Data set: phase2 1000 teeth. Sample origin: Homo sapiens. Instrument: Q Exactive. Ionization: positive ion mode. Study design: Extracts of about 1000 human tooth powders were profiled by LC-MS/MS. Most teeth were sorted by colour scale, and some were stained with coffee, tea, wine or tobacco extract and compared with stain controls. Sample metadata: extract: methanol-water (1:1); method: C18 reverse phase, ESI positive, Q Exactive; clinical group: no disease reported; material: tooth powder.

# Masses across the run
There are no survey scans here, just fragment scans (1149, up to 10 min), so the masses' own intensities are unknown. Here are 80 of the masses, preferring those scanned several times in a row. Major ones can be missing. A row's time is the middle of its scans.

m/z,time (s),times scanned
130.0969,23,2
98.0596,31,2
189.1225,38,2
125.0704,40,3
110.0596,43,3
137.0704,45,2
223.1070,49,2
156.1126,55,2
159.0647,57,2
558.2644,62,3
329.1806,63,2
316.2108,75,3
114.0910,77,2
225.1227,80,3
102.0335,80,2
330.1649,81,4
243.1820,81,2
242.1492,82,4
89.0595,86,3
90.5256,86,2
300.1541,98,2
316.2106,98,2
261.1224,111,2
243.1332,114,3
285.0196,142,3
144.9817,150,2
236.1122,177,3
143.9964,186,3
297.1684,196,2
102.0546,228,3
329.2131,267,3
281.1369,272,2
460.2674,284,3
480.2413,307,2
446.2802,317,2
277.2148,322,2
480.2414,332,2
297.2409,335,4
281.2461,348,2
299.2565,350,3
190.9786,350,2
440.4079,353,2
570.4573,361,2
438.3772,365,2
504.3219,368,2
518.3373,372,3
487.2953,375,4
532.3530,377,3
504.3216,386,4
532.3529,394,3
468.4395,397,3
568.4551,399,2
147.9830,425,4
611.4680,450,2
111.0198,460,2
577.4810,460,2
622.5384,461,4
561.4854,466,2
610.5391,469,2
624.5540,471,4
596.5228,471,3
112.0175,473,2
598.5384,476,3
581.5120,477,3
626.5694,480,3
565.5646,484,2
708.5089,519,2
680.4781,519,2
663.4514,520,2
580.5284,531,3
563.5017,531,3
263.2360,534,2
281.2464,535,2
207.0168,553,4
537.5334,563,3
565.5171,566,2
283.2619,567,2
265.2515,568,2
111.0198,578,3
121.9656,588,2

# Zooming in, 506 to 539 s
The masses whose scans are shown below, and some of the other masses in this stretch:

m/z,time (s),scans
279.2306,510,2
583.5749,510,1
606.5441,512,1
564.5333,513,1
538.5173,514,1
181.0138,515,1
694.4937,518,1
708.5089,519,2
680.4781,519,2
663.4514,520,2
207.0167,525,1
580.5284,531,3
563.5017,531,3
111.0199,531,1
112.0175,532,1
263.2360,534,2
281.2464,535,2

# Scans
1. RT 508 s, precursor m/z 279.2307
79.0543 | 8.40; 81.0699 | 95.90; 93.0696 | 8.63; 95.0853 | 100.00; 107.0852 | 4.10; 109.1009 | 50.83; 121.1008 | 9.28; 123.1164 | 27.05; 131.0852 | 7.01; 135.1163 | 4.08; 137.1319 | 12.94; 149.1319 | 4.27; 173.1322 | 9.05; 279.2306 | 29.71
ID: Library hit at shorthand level: FA 18:3 | C18H30O2 | [M+H]+. (fatty acid).
Assigned peaks:
  279.2306 C18H31O2+ (precursor)
  149.1319 C11H17+ (loss of C7H14O2)
  137.1319 C10H17+ (loss of C8H14O2)
  135.1163 C10H15+ (loss of C8H16O2)
  131.0852 C10H11+
  123.1164 C9H15+ (loss of C9H16O2)
  121.1008 C9H13+ (loss of C9H18O2)
  109.1009 C8H13+ (loss of C10H18O2)
  107.0852 C8H11+ (loss of C10H20O2)
  95.0853 C7H11+ (loss of C11H20O2)
  93.0696 C7H9+ (loss of C11H22O2)
  81.0699 C6H9+ (loss of C12H22O2)
  79.0543 C6H7+

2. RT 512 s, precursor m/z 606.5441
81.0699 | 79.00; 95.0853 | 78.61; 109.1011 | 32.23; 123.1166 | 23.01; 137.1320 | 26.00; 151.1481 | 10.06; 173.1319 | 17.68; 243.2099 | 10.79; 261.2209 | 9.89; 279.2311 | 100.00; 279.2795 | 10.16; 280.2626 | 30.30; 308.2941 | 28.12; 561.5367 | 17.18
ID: Ion formula C38H72NO4+; adduct and structure open. Confidence 1.00. Class: Fatty Acyls.
Assigned peaks:
  308.2941 C20H38NO+
  280.2626 C18H34NO+
  279.2311 C18H31O2+
  261.2209 C18H29O+
  243.2099 C18H27+
  173.1319 C13H17+
  151.1481 C11H19+
  137.1320 C10H17+
  123.1166 C9H15+
  109.1011 C8H13+
  95.0853 C7H11+
  81.0699 C6H9+

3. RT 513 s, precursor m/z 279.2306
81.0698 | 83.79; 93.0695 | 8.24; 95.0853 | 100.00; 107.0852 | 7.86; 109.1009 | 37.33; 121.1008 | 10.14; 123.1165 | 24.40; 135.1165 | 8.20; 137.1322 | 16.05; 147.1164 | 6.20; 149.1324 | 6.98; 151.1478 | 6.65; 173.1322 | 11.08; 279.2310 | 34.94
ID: Lipid FA 18:3 (C18H30O2, [M+H]+), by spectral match. Class: fatty acid.
Assigned peaks:
  279.2310 C18H31O2+ (precursor)
  151.1478 C11H19+ (loss of C7H12O2)
  149.1324 C11H17+ (loss of C7H14O2)
  147.1164 C11H15+ (loss of C7H16O2)
  137.1322 C10H17+ (loss of C8H14O2)
  135.1165 C10H15+ (loss of C8H16O2)
  123.1165 C9H15+ (loss of C9H16O2)
  121.1008 C9H13+ (loss of C9H18O2)
  109.1009 C8H13+ (loss of C10H18O2)
  107.0852 C8H11+ (loss of C10H20O2)
  95.0853 C7H11+ (loss of C11H20O2)
  93.0695 C7H9+ (loss of C11H22O2)
  81.0698 C6H9+ (loss of C12H22O2)

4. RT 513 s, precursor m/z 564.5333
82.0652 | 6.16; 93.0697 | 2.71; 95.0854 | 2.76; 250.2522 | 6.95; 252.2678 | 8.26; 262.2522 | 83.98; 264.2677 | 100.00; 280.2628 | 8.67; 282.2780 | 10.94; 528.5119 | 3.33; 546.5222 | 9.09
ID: Cer 36:2;O2, C36H69NO3, [M+H]+; ceramide by its class-specific fragments.
Assigned peaks:
  546.5222 C36H68NO2+ (loss of H2O)
  282.2780 C18H36NO+
  280.2628 C18H34NO+
  264.2677 C18H34N+
  262.2522 C18H32N+
  252.2678 C17H34N+
  250.2522 C17H32N+
  82.0652 C5H8N+

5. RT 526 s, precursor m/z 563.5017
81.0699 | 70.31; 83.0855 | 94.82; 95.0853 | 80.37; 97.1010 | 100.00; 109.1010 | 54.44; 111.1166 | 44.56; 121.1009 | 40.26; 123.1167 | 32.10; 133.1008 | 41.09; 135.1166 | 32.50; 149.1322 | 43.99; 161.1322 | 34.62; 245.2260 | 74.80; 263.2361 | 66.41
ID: Ion formula C36H67O4+; adduct and structure open. Confidence 1.00. Class: Fatty Acyls.
Assigned peaks:
  263.2361 C18H31O+
  245.2260 C18H29+
  161.1322 C12H17+
  149.1322 C11H17+
  135.1166 C10H15+
  133.1008 C10H13+
  123.1167 C9H15+
  121.1009 C9H13+
  111.1166 C8H15+
  109.1010 C8H13+
  97.1010 C7H13+
  95.0853 C7H11+
  83.0855 C6H11+
  81.0699 C6H9+

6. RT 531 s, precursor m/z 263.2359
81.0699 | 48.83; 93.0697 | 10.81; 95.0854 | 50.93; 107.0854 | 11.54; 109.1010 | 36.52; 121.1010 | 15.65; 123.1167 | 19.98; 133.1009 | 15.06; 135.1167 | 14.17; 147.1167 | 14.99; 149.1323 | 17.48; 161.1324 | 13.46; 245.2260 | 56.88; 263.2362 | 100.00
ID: Ion formula C18H31O+; adduct and structure open. Confidence 1.00. Class: Fatty Acyls.
Assigned peaks:
  263.2362 C18H31O+ (precursor)
  245.2260 C18H29+ (loss of H2O)
  161.1324 C12H17+ (loss of C6H14O)
  149.1323 C11H17+ (loss of C7H14O)
  147.1167 C11H15+ (loss of C7H16O)
  135.1167 C10H15+ (loss of C8H16O)
  133.1009 C10H13+ (loss of C8H18O)
  123.1167 C9H15+ (loss of C9H16O)
  121.1010 C9H13+ (loss of C9H18O)
  109.1010 C8H13+ (loss of C10H18O)
  107.0854 C8H11+ (loss of C10H20O)
  95.0854 C7H11+ (loss of C11H20O)
  93.0697 C7H9+ (loss of C11H22O)
  81.0699 C6H9+ (loss of C12H22O)

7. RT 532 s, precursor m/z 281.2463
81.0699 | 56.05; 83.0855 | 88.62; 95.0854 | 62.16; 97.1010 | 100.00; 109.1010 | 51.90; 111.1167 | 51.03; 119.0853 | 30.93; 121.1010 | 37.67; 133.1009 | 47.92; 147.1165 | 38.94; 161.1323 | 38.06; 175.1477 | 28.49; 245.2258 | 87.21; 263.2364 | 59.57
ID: Ion formula C18H33O2+; adduct and structure open. Confidence 1.00. Class: Fatty Acyls.
Assigned peaks:
  263.2364 C18H31O+ (loss of H2O)
  245.2258 C18H29+ (loss of 2 H2O)
  147.1165 C11H15+
  133.1009 C10H13+
  121.1010 C9H13+ (loss of C9H20O2)
  119.0853 C9H11+
  111.1167 C8H15+ (loss of C10H18O2)
  109.1010 C8H13+ (loss of C10H20O2)
  97.1010 C7H13+ (loss of C11H20O2)
  95.0854 C7H11+ (loss of C11H22O2)
  83.0855 C6H11+ (loss of C12H22O2)
  81.0699 C6H9+

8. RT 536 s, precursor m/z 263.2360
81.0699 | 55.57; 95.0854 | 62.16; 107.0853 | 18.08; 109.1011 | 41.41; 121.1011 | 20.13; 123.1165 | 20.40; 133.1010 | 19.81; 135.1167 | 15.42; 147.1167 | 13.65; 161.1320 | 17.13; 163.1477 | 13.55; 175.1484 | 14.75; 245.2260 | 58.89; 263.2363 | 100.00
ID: Ion formula C18H31O+; adduct and structure open. Confidence 1.00. Class: Fatty Acyls.
Assigned peaks:
  263.2363 C18H31O+ (precursor)
  245.2260 C18H29+ (loss of H2O)
  175.1484 C13H19+ (loss of C5H12O)
  163.1477 C12H19+ (loss of C6H12O)
  161.1320 C12H17+ (loss of C6H14O)
  147.1167 C11H15+ (loss of C7H16O)
  135.1167 C10H15+ (loss of C8H16O)
  133.1010 C10H13+ (loss of C8H18O)
  123.1165 C9H15+ (loss of C9H16O)
  121.1011 C9H13+ (loss of C9H18O)
  109.1011 C8H13+ (loss of C10H18O)
  107.0853 C8H11+ (loss of C10H20O)
  95.0854 C7H11+ (loss of C11H20O)
  81.0699 C6H9+ (loss of C12H22O)

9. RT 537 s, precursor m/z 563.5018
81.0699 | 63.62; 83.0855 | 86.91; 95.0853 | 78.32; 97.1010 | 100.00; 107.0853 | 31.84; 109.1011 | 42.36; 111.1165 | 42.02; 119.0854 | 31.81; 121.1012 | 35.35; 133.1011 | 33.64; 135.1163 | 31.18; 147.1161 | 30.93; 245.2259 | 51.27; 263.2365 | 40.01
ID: Tentative composition C36H67O4+. Confidence 0.76.
Assigned peaks:
  263.2365 C18H31O+
  245.2259 C18H29+
  147.1161 C11H15+
  135.1163 C10H15+
  133.1011 C10H13+
  121.1012 C9H13+
  119.0854 C9H11+
  111.1165 C8H15+
  109.1011 C8H13+
  107.0853 C8H11+
  97.1010 C7H13+
  95.0853 C7H11+
  83.0855 C6H11+
  81.0699 C6H9+

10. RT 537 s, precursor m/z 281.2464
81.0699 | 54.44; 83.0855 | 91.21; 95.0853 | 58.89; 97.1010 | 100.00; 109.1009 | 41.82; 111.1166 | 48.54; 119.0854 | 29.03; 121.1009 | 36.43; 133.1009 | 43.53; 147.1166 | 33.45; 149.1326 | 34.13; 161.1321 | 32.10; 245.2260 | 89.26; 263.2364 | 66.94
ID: Likely formula C18H32O2 ([M+H]+, ion C18H33O2+). Confidence 0.83. Class: Fatty Acyls.
Assigned peaks:
  263.2364 C18H31O+ (loss of H2O)
  245.2260 C18H29+ (loss of 2 H2O)
  149.1326 C11H17+ (loss of C7H16O2)
  147.1166 C11H15+
  133.1009 C10H13+
  121.1009 C9H13+ (loss of C9H20O2)
  119.0854 C9H11+
  111.1166 C8H15+ (loss of C10H18O2)
  109.1009 C8H13+ (loss of C10H20O2)
  97.1010 C7H13+ (loss of C11H20O2)
  95.0853 C7H11+ (loss of C11H22O2)
  83.0855 C6H11+ (loss of C12H22O2)
  81.0699 C6H9+

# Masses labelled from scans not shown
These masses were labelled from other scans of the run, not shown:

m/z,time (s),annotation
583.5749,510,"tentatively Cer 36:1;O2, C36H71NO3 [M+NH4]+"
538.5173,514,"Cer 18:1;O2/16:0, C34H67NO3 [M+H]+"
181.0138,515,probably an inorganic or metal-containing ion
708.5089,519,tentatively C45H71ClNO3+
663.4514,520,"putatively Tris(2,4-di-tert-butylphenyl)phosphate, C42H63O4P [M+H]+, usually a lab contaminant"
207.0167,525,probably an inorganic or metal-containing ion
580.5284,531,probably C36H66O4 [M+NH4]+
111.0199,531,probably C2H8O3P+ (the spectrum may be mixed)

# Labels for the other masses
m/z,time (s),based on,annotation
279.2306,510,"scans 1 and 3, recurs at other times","putatively FA 18:3, C18H30O2 [M+H]+ (perhaps background, or a peak's tail)"
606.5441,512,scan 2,C38H72NO4+
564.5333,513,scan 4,"Cer 36:2;O2, C36H69NO3 [M+H]+"
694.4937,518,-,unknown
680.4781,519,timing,"probably [M+NH4]+ of the molecule that gives 663.4514 (putatively Tris(2,4-di-tert-butylphenyl)phosphate), usually a lab contaminant"
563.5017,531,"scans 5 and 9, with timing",probably [M+H]+ of the molecule that gives 580.5284 (C36H66O4)
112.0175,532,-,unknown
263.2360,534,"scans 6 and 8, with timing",probably [M+H-H2O]+ of the molecule that gives 281.2464 (C18H32O2)
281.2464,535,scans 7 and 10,probably C18H32O2 [M+H]+

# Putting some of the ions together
- At 520 s, 2 masses probably come from one molecule, putatively Tris(2,4-di-tert-butylphenyl)phosphate (C42H63O4P), usually a lab contaminant: 663.4514 [M+H]+ and 680.4781 [M+NH4]+.
- At 531 s, 2 masses probably come from one molecule, C36H66O4: 580.5284 [M+NH4]+ and 563.5017 [M+H]+.
- At 535 s, 2 masses probably come from one molecule, C18H32O2: 281.2464 [M+H]+ and 263.2360 [M+H-H2O]+.